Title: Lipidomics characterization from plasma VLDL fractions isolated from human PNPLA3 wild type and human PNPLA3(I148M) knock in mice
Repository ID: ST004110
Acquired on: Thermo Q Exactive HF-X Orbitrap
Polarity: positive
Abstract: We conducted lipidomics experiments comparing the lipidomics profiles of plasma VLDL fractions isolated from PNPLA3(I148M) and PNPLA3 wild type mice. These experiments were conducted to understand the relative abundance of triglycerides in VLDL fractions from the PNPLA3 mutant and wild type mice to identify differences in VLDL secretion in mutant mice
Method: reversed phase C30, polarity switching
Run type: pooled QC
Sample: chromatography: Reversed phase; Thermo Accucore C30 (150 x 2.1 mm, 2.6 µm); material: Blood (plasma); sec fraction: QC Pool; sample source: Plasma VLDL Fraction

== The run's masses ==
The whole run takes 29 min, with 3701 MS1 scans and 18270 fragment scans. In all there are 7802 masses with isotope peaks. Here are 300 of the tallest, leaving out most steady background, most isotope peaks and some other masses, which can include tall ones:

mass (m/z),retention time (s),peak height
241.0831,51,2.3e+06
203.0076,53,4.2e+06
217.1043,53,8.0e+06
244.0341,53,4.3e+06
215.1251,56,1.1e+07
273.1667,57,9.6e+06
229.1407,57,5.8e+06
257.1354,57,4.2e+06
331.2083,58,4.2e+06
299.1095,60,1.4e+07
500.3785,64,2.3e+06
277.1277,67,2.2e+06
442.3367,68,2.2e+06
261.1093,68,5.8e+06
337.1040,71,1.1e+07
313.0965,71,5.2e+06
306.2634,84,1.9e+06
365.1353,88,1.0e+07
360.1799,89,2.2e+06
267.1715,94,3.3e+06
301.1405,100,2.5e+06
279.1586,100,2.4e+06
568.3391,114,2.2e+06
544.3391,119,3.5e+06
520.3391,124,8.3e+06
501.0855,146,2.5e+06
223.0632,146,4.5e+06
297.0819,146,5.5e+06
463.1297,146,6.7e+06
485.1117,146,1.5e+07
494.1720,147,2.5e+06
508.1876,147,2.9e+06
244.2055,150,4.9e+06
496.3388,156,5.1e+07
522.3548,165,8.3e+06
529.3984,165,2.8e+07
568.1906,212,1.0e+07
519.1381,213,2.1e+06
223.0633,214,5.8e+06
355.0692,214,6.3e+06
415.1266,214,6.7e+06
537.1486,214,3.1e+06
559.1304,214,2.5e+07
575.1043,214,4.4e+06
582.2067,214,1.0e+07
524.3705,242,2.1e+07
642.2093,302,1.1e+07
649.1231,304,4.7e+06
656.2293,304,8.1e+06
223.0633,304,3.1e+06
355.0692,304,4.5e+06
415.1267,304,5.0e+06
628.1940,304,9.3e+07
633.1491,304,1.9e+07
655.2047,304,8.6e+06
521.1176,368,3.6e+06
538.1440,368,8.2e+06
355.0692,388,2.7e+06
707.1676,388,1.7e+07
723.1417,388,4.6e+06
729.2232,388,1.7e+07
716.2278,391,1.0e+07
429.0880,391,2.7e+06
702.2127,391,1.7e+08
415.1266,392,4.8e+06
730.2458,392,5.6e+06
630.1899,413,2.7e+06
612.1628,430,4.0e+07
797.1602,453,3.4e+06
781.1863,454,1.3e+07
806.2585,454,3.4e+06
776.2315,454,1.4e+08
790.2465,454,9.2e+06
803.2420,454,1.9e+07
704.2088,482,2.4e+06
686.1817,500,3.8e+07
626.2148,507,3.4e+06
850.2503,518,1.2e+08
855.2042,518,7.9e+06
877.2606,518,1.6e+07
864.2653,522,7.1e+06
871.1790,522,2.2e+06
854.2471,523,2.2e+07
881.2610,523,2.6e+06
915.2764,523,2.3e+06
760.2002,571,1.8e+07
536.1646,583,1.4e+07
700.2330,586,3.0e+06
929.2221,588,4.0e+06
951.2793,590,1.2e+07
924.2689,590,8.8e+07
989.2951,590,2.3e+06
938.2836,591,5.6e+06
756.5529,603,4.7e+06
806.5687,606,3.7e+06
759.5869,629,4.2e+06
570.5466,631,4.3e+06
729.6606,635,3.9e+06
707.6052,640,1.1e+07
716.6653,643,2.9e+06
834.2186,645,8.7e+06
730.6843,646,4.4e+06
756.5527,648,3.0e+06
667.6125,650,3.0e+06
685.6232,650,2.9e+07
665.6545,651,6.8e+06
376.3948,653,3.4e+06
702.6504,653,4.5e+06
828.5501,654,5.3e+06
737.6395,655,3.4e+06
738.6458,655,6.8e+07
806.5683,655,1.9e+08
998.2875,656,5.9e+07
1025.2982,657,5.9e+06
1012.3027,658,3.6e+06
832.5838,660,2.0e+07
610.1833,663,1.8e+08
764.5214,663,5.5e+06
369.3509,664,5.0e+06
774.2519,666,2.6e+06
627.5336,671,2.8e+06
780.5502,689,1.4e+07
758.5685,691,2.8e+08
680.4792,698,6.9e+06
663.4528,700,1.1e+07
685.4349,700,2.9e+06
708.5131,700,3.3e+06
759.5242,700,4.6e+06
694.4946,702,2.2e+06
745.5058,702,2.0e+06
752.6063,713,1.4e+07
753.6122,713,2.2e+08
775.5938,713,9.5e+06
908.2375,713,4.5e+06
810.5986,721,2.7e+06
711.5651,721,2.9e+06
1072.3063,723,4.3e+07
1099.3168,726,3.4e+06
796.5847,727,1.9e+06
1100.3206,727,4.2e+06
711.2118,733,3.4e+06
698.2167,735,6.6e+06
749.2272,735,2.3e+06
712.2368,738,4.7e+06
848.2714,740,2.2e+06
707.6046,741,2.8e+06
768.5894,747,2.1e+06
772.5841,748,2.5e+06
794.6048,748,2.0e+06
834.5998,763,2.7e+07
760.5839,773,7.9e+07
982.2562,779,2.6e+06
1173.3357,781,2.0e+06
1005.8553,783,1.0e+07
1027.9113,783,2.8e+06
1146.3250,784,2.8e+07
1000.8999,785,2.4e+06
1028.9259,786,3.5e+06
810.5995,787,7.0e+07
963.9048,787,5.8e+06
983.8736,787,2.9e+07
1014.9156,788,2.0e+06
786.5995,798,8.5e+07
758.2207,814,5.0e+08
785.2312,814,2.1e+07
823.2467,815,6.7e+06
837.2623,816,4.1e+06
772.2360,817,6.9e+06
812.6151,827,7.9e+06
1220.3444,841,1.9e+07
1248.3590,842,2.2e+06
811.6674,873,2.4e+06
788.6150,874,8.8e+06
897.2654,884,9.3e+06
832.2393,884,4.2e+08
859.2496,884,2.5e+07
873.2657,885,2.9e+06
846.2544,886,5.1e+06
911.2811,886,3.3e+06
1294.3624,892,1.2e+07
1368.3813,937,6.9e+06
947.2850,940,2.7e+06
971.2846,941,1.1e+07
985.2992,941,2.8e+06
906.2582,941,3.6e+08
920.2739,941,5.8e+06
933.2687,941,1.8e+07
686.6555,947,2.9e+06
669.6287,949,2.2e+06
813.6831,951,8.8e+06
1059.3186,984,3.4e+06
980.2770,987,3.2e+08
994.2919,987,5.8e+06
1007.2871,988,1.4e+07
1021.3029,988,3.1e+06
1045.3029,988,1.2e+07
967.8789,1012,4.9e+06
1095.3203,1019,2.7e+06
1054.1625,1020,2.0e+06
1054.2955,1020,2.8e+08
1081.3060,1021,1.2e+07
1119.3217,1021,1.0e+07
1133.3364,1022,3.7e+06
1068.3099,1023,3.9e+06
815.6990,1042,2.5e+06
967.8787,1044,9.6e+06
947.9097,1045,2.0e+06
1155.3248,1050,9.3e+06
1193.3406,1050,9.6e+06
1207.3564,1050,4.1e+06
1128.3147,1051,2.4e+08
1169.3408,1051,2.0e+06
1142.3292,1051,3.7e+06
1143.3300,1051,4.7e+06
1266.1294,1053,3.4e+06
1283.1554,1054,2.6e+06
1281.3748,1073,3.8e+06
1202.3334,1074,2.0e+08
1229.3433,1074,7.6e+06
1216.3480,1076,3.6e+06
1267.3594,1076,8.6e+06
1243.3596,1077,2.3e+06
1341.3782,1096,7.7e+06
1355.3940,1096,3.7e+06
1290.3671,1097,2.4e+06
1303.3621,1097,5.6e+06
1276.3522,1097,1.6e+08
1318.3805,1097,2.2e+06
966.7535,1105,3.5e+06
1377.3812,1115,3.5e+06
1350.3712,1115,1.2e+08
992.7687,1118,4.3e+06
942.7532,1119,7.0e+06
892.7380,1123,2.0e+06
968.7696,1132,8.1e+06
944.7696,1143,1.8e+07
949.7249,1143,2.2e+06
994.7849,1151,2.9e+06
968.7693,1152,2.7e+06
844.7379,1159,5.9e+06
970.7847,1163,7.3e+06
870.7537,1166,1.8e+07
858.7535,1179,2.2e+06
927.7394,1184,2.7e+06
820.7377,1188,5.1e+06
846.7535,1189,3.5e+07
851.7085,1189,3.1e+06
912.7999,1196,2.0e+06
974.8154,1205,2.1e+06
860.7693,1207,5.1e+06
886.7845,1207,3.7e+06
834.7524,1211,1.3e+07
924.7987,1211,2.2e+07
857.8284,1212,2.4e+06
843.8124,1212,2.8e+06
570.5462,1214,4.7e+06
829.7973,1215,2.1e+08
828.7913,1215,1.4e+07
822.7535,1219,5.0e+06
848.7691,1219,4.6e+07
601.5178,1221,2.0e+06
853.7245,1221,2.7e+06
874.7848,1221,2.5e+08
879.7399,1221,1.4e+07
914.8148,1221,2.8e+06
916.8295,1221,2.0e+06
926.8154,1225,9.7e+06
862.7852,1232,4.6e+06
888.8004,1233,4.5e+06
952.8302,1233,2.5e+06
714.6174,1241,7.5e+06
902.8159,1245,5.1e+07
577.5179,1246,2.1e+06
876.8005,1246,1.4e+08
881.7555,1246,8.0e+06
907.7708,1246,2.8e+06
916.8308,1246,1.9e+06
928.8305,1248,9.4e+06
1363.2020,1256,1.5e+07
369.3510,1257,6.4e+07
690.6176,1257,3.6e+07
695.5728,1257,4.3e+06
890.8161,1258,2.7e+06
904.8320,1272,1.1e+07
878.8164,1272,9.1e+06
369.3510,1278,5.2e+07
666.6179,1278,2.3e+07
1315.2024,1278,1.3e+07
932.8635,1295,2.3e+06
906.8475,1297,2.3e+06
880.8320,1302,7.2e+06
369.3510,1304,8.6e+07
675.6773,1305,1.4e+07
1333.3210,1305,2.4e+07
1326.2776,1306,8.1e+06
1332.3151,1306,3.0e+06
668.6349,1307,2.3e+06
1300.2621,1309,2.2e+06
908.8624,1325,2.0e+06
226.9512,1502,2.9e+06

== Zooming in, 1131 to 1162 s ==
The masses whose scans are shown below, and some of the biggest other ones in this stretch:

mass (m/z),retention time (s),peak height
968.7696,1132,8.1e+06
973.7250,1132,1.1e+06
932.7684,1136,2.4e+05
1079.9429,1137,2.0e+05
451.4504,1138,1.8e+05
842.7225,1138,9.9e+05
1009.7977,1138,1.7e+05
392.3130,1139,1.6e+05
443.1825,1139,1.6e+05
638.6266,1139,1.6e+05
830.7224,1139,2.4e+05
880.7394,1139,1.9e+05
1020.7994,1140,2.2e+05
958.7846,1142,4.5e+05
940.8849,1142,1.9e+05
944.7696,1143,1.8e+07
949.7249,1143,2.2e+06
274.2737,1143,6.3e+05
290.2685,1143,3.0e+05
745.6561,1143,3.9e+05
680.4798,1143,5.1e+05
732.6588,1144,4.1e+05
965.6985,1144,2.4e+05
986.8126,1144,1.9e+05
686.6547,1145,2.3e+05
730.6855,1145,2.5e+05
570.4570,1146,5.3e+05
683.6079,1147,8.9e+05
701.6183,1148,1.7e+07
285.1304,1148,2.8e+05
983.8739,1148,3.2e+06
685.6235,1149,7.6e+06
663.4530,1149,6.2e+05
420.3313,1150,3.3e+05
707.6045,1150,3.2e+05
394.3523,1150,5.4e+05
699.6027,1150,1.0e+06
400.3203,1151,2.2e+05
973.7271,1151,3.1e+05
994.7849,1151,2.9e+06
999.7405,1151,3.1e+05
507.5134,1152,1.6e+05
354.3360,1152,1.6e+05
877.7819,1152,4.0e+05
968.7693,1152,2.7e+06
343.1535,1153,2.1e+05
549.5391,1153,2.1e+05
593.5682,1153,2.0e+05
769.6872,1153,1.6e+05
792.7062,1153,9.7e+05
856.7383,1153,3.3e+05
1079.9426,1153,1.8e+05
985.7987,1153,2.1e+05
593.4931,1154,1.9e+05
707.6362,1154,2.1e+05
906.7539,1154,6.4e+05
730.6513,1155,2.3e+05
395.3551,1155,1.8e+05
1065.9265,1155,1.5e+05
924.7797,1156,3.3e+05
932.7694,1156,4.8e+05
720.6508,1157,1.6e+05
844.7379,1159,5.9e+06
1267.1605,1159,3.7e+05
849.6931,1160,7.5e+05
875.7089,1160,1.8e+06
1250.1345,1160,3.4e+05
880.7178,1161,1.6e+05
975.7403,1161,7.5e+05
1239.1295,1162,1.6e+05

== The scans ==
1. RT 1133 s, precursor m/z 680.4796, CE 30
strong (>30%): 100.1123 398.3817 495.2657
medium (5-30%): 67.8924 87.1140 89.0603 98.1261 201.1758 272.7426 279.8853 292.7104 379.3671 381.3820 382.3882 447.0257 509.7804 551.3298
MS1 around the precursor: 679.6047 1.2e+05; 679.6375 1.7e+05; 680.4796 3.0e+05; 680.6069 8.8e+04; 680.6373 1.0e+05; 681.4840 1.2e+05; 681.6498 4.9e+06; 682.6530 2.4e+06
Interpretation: Best ion formula, uncertain: C42H67NO4P+. This ion alone may not settle the call.

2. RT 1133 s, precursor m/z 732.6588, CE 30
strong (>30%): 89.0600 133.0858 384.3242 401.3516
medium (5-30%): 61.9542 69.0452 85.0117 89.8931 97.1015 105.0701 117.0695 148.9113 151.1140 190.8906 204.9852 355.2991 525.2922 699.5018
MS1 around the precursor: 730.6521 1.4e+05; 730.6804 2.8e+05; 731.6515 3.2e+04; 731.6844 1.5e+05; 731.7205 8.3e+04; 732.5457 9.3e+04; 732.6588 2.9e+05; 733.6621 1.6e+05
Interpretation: Fragments with one fitting formula: 133.0858 C6H13O3+, 117.0695 C9H9+, 105.0701 C8H9+, 97.1015 C7H13+, 89.0600 C4H9O2+, 69.0452 C3H5N2+. Often a marker: 133.0858 (polyethylene glycol unit), 89.0600 (polyethylene glycol unit); isomers are possible.

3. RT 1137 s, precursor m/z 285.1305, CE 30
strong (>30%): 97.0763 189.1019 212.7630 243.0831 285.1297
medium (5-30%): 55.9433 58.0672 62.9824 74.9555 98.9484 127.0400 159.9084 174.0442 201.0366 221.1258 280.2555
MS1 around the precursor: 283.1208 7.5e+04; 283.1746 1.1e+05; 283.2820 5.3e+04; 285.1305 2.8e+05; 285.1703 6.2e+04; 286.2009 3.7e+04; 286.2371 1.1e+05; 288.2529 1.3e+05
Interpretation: Precursor loses C3H6 to 243.0831. Fragments with one fitting formula: 97.0763 C5H9N2+.

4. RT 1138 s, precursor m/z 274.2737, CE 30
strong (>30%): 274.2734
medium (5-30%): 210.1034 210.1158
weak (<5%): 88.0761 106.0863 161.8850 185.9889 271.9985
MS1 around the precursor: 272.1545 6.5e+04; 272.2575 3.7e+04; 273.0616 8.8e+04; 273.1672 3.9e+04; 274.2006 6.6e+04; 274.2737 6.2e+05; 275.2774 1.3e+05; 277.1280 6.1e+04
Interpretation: Fragments with one fitting formula: 106.0863 C4H12NO2+, 88.0761 C4H10NO+.

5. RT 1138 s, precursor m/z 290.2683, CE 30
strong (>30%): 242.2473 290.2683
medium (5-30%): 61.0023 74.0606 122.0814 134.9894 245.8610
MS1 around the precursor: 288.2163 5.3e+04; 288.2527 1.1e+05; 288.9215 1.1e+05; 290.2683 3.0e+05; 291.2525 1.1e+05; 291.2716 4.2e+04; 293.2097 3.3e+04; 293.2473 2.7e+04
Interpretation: C16H36NO3+; most likely C16H35NO3 as [M+H]+. No structure assigned. Class: Organonitrogen compounds.
Candidates for C16H35NO3 [M+H]+, with the chance of each: N,N-bis(2-hydroxyethyl)dodecan-1-amine oxide, CCCCCCCCCCCC[N+]([O-])(CCO)CCO (0.37); other (0.63)
Annotated peaks: m/z 74.0606 C3H8NO+; m/z 122.0814 C4H12NO3+; m/z 242.2473 C15H32NO+ loss of CH4O2; m/z 290.2683 precursor

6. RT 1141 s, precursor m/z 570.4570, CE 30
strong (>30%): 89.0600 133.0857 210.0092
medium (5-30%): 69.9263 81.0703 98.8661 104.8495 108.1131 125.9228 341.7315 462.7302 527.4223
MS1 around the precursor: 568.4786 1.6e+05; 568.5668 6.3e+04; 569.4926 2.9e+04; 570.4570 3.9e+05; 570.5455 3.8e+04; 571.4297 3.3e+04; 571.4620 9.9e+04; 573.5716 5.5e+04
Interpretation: C29H64NO9+; most likely C29H60O9 as [M+NH4]+. No structure assigned. Class: Organooxygen compounds. This scan alone may not settle the call.
Candidates for C29H60O9 [M+NH4]+, with the chance of each: CCCCCCCCCCCC(C)OCCOCCOCCOCCOCCOCCOCCOCCO (0.23); CCCCCCCCCCCCCOCCOCCOCCOCCOCCOCCOCCOCCO (0.13); CCCCCCCCCCC(CC)OCCOCCOCCOCCOCCOCCOCCOCCO (in silico) (0.03); CCCCCCC(CCCCCC)OCCOCCOCCOCCOCCOCCOCCOCCO (in silico) (0.03); other (0.58)
Annotated peaks: m/z 81.0703 C6H9+; m/z 89.0600 C4H9O2+; m/z 133.0857 C6H13O3+

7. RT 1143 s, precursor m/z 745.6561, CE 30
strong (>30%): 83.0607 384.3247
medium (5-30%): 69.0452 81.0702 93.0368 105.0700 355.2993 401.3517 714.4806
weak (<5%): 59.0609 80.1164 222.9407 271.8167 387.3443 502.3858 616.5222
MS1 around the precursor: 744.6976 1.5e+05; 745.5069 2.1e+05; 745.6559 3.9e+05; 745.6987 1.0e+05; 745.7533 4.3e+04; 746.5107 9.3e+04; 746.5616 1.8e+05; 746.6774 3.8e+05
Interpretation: Fragments with one fitting formula: 105.0700 C8H9+, 83.0607 C4H7N2+, 81.0702 C6H9+, 69.0452 C3H5N2+.

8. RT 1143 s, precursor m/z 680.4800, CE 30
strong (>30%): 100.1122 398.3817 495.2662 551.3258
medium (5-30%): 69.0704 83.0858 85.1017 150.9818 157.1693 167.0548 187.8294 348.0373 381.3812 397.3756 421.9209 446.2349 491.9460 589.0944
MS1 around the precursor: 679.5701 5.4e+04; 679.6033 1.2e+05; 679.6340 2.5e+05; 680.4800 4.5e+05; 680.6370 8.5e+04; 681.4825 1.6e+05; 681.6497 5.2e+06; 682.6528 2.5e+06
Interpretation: Best ion formula, uncertain: C42H67NO4P+. This ion alone may not settle the call.

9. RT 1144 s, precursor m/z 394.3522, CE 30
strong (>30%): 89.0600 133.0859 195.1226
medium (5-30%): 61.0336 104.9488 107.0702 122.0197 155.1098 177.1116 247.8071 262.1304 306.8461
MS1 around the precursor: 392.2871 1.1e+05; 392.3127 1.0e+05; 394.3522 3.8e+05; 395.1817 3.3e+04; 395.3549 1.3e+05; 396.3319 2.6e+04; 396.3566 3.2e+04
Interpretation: C21H48NO5+; most likely C21H44O5 as [M+NH4]+. No structure assigned. Class: Organooxygen compounds.
Candidates for C21H44O5 [M+NH4]+, with the chance of each: 2-[2-[2-(2-tridecoxyethoxy)ethoxy]ethoxy]ethanol, CCCCCCCCCCCCCOCCOCCOCCOCCO (0.09); 2-[2-[2-(2-tridecan-7-yloxyethoxy)ethoxy]ethoxy]ethanol, CCCCCCC(CCCCCC)OCCOCCOCCOCCO (0.06); CCCCCCCCCCCC(C)OCCOCCOCCOCCO (in silico) (0.04); other (0.81)
Annotated peaks: m/z 107.0702 C4H11O3+; m/z 195.1226 C8H19O5+

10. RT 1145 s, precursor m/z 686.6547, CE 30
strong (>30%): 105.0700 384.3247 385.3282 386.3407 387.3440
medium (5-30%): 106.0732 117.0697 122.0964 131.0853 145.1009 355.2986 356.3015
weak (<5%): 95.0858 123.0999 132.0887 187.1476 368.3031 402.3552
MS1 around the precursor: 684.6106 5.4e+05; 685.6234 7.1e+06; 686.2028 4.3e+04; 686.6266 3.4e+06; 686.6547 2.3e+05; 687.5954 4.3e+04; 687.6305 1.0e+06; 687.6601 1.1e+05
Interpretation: Fragments with one fitting formula: 145.1009 C11H13+, 131.0853 C10H11+, 122.0964 C8H12N+, 117.0697 C9H9+, 105.0700 C8H9+. The spectrum may be mixed.

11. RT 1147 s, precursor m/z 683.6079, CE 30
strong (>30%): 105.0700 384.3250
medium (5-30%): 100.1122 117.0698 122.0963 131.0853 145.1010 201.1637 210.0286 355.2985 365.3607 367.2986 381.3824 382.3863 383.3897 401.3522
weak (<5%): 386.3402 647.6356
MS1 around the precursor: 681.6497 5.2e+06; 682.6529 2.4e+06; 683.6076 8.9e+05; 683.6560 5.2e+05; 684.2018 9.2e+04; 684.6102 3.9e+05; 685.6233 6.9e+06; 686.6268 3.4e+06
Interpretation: Fragments with one fitting formula: 145.1010 C11H13+, 131.0853 C10H11+, 122.0963 C8H12N+, 117.0698 C9H9+, 105.0700 C8H9+, 100.1122 C6H14N+. Candidate ion formulas, none certain: C42H84O4P+, score 0.11.

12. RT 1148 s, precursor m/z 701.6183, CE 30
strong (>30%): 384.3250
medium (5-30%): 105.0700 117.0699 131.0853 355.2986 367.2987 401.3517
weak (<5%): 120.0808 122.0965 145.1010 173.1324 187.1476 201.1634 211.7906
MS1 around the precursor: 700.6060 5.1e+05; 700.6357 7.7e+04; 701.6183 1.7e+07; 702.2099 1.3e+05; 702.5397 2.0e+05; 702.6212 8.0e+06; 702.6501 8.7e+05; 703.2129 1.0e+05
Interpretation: Best ion formula, uncertain: C42H82N2NaO4+. This ion alone may not settle the call.
Annotated peaks: m/z 105.0700 C8H9+; m/z 117.0699 C9H9+; m/z 131.0853 C10H11+; m/z 355.2986 C23H40NaO+; m/z 384.3250 C24H43NNaO+; m/z 401.3517 C24H46N2NaO+

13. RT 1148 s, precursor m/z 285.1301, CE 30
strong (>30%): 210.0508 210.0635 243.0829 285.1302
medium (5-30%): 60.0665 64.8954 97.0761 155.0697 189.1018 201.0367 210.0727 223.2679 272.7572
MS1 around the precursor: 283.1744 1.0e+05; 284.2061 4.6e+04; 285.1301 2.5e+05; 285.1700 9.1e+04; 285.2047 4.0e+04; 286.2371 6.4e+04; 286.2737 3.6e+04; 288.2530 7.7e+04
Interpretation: Precursor loses C3H6 to 243.0829.

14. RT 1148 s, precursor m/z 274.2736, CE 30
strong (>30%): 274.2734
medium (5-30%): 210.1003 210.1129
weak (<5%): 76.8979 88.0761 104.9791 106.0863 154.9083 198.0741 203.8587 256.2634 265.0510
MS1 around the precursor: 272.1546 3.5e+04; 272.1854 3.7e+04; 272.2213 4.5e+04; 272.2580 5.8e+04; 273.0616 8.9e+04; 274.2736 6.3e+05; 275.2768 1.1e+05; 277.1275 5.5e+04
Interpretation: Best ion formula, uncertain: C16H36NO2+. This scan alone may not settle the call.

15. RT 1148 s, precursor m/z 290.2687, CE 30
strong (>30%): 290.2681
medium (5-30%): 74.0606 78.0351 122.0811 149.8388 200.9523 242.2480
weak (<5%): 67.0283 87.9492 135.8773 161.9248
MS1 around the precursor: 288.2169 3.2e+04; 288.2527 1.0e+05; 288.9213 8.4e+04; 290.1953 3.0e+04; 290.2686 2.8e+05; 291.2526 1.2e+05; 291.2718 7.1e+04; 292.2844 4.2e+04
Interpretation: Best ion formula, uncertain: C16H36NO3+.
Annotated peaks: m/z 74.0606 C3H8NO+; m/z 122.0811 C4H12NO3+; m/z 242.2480 C15H32NO+ loss of CH4O2; m/z 290.2681 precursor

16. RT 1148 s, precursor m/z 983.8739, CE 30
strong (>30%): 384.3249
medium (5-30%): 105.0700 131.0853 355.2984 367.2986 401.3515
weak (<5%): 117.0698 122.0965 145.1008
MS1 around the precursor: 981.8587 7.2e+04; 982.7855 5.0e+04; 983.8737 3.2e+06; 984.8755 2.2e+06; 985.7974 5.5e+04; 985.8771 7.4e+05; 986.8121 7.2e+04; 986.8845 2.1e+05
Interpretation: Fragments with one fitting formula: 131.0853 C10H11+, 105.0700 C8H9+.

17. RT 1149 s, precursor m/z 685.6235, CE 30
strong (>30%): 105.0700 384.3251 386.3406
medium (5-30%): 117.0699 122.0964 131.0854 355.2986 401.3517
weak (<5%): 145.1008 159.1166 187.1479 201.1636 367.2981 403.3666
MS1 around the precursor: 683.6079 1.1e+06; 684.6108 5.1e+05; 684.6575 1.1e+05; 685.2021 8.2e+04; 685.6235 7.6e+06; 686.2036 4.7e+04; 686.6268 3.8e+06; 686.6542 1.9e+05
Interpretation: Best ion formula, uncertain: C44H81N2O3+.

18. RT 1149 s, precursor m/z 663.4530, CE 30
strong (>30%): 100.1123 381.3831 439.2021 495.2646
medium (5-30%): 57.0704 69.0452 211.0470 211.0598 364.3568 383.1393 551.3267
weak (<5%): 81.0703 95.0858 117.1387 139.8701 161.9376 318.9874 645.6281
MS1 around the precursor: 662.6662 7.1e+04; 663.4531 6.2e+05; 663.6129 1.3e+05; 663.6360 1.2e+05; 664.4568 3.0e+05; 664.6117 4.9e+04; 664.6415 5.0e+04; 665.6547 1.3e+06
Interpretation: C42H64O4P+; most likely C42H63O4P as [M+H]+. No structure assigned.

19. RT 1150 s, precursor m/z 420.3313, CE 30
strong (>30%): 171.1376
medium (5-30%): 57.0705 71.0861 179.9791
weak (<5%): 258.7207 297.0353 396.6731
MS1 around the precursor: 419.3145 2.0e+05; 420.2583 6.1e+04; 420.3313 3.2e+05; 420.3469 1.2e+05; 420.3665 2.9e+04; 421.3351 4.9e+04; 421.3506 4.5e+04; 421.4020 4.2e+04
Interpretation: C22H46NO6+; most likely C22H42O6 as [M+NH4]+. No structure assigned.
Candidates for C22H42O6 [M+NH4]+, with the chance of each: Triethylene glycol bis(2-ethylhexanoate), CCCCC(CC)C(=O)OCCOCCOCCOC(=O)C(CC)CCCC (0.22); other (0.78)
Annotated peaks: m/z 57.0705 C4H9+; m/z 71.0861 C5H11+; m/z 171.1376 C10H19O2+

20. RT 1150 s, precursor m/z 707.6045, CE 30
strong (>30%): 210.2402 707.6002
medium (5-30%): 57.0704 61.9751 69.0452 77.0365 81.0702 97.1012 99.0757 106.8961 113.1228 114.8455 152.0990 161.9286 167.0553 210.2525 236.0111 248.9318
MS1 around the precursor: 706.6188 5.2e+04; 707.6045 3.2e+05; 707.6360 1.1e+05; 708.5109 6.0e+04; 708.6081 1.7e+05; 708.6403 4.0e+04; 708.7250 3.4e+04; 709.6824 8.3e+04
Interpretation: Fragments with one fitting formula: 97.1012 C7H13+, 81.0702 C6H9+, 69.0452 C3H5N2+, 57.0704 C4H9+.

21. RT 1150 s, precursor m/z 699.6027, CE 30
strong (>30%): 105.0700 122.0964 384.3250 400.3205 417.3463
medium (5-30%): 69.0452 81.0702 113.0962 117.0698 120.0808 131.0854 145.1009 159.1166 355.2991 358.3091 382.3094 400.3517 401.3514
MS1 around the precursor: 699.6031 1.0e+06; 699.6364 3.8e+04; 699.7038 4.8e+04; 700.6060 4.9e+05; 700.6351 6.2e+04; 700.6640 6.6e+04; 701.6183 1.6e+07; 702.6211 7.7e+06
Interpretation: Best ion formula, uncertain: C44H79N2O4+.
Candidates for C44H78N2O4 [M+H]+, with the chance of each: CCCCCCC(O)CC=CCCCCCCCC(=O)NCc1cccc(CNC(=O)CCCCCCCCCCC(O)CCCCCC)c1 (in silico) (0.15); other (0.85)
Annotated peaks: m/z 69.0452 C3H5N2+; m/z 81.0702 C6H9+; m/z 105.0700 C8H9+; m/z 113.0962 C7H13O+; m/z 117.0698 C9H9+; m/z 120.0808 C8H10N+; m/z 122.0964 C8H12N+; m/z 131.0854 C10H11+; m/z 145.1009 C11H13+; m/z 159.1166 C12H15+; m/z 355.2991 C25H39O+; m/z 400.3205 C26H42NO2+

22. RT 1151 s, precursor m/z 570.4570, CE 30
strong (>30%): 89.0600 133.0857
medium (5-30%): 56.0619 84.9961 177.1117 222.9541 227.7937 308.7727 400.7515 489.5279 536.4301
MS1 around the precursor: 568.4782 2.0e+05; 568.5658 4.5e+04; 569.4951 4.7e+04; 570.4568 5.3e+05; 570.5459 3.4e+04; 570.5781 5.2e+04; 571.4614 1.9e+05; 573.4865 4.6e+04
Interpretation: C29H64NO9+; most likely C29H60O9 as [M+NH4]+. No structure assigned. Class: Organooxygen compounds.
Candidates for C29H60O9 [M+NH4]+, with the chance of each: CCCCCCCCCCCC(C)OCCOCCOCCOCCOCCOCCOCCOCCO (0.26); CCCCCCCCCCCCCOCCOCCOCCOCCOCCOCCOCCOCCO (0.14); CCCCCCCCCCC(CC)OCCOCCOCCOCCOCCOCCOCCOCCO (in silico) (0.04); CCCCCCC(CCCCCC)OCCOCCOCCOCCOCCOCCOCCOCCO (in silico) (0.03); other (0.53)
Annotated peaks: m/z 89.0600 C4H9O2+; m/z 133.0857 C6H13O3+; m/z 177.1117 C8H17O4+

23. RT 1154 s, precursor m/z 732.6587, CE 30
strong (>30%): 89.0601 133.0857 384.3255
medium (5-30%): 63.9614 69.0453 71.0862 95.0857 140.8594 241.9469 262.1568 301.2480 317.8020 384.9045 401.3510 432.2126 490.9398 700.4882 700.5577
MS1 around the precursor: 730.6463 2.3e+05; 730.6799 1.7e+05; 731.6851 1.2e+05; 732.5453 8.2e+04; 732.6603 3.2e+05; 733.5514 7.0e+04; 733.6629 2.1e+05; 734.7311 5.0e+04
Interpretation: Fragments with one fitting formula: 133.0857 C6H13O3+, 95.0857 C7H11+, 89.0601 C4H9O2+, 69.0453 C3H5N2+. Often a marker: 133.0857 (polyethylene glycol unit), 89.0601 (polyethylene glycol unit); isomers are possible.

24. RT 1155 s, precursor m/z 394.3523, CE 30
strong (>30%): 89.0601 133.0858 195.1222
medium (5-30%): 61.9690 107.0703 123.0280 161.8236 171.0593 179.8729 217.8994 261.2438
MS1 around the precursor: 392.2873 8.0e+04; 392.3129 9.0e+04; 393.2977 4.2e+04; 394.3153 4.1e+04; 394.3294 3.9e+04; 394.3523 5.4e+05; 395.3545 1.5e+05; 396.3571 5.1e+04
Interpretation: C21H48NO5+; most likely C21H44O5 as [M+NH4]+. No structure assigned. Class: Organooxygen compounds.
Candidates for C21H44O5 [M+NH4]+, with the chance of each: 2-[2-[2-(2-tridecoxyethoxy)ethoxy]ethoxy]ethanol, CCCCCCCCCCCCCOCCOCCOCCOCCO (0.09); 2-[2-[2-(2-tridecan-7-yloxyethoxy)ethoxy]ethoxy]ethanol, CCCCCCC(CCCCCC)OCCOCCOCCOCCO (0.06); CCCCCCCCCCCC(C)OCCOCCOCCOCCO (in silico) (0.04); other (0.81)
Annotated peaks: m/z 107.0703 C4H11O3+; m/z 123.0280 C3H7O5+; m/z 195.1222 C8H19O5+

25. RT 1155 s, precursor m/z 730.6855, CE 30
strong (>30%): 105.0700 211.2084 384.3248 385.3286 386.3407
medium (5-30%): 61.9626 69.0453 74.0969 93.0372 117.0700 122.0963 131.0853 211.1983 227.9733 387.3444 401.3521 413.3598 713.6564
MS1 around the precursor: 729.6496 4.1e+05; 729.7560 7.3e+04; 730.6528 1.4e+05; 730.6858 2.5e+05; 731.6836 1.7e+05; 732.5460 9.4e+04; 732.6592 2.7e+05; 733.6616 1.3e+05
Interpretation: Fragments with one fitting formula: 131.0853 C10H11+, 122.0963 C8H12N+, 117.0700 C9H9+, 105.0700 C8H9+, 74.0969 C4H12N+.

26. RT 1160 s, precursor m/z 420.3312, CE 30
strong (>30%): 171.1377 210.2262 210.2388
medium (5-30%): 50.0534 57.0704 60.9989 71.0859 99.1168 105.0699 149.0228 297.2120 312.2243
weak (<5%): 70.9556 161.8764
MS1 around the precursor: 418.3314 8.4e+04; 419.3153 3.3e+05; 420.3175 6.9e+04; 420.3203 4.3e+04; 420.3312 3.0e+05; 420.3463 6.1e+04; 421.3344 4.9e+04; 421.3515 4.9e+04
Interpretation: Best ion formula, uncertain: C22H46NO6+.
Candidates for C22H42O6 [M+NH4]+, with the chance of each: Triethylene glycol bis(2-ethylhexanoate), CCCCC(CC)C(=O)OCCOCCOCCOC(=O)C(CC)CCCC (0.14); Span 40, CCCCCCCCCCCCCCCC(=O)OCC(O)C1OCC(O)C1O (0.03); other (0.83)
Annotated peaks: m/z 57.0704 C4H9+; m/z 71.0859 C5H11+; m/z 99.1168 C7H15+; m/z 105.0699 C8H9+; m/z 171.1377 C10H19O2+

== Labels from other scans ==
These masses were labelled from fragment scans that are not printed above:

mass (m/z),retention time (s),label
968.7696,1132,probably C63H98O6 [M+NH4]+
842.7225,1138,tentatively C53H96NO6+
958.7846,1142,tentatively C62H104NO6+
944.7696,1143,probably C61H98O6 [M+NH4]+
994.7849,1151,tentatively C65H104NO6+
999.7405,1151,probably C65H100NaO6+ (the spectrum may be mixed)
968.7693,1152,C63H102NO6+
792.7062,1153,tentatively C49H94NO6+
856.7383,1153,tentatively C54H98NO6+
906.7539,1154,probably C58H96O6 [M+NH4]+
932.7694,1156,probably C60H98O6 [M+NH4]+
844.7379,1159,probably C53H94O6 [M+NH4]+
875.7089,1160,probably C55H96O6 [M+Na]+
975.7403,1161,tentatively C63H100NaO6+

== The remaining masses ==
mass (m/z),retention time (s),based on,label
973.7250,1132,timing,probably [M+Na]+ of the molecule that gives 968.7696 (C63H98O6)
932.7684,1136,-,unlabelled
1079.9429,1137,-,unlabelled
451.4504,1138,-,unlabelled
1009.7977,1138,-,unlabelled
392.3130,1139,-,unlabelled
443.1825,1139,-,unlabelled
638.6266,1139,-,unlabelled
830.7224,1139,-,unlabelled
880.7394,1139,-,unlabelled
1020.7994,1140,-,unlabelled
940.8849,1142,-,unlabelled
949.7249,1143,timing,probably [M+Na]+ of the molecule that gives 944.7696 (C61H98O6)
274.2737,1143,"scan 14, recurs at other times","tentatively C16H36NO2+ (perhaps background, or a peak's tail)"
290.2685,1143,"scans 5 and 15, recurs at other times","probably C16H35NO3 [M+H]+ (perhaps background, or a peak's tail)"
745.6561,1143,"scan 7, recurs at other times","unlabelled (perhaps background, or a peak's tail)"
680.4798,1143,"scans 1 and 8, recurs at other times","tentatively C42H67NO4P+ (perhaps background, or a peak's tail)"
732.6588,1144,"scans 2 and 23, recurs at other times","unlabelled (perhaps background, or a peak's tail)"
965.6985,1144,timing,probably [M+K]+ of the molecule that gives 944.7696 (C61H98O6)
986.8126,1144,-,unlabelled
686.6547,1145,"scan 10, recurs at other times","unlabelled (perhaps background, or a peak's tail)"
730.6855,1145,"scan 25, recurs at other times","unlabelled (perhaps background, or a peak's tail)"
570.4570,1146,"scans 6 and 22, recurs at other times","probably C29H60O9 [M+NH4]+ (perhaps background, or a peak's tail)"
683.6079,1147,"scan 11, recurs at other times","unlabelled (perhaps background, or a peak's tail)"
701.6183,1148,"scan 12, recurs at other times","tentatively C42H82N2NaO4+ (perhaps background, or a peak's tail)"
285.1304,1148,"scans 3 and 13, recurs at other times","unlabelled (perhaps background, or a peak's tail)"
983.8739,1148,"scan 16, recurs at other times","unlabelled (perhaps background, or a peak's tail)"
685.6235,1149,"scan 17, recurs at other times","tentatively C44H81N2O3+ (perhaps background, or a peak's tail)"
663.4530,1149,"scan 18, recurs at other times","probably C42H63O4P [M+H]+ (perhaps background, or a peak's tail)"
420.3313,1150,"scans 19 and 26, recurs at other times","probably C22H42O6 [M+NH4]+ (perhaps background, or a peak's tail)"
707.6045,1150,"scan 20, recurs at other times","unlabelled (perhaps background, or a peak's tail)"
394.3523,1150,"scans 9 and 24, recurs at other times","probably C21H44O5 [M+NH4]+ (perhaps background, or a peak's tail)"
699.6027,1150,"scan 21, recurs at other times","tentatively C44H79N2O4+ (perhaps background, or a peak's tail)"
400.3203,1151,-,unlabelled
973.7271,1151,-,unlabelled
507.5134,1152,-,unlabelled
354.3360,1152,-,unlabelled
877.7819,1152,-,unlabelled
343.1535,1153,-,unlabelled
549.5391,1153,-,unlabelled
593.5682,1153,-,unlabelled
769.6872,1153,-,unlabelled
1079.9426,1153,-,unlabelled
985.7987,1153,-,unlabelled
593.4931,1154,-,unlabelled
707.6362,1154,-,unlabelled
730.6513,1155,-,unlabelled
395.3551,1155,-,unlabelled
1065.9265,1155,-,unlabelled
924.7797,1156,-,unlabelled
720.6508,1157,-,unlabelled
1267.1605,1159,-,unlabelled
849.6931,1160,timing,probably [M+Na]+ of the molecule that gives 844.7379 (C53H94O6)
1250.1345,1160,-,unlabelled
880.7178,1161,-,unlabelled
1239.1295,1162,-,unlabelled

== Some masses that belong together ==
- At 1132 s, 2 masses probably come from one molecule, C63H98O6: 968.7696 [M+NH4]+ and 973.7250 [M+Na]+.
- At 1143 s, 3 masses probably come from one molecule, C61H98O6: 944.7696 [M+NH4]+, 949.7249 [M+Na]+ and 965.6985 [M+K]+.
- At 1159 s, 2 masses probably come from one molecule, C53H94O6: 844.7379 [M+NH4]+ and 849.6931 [M+Na]+.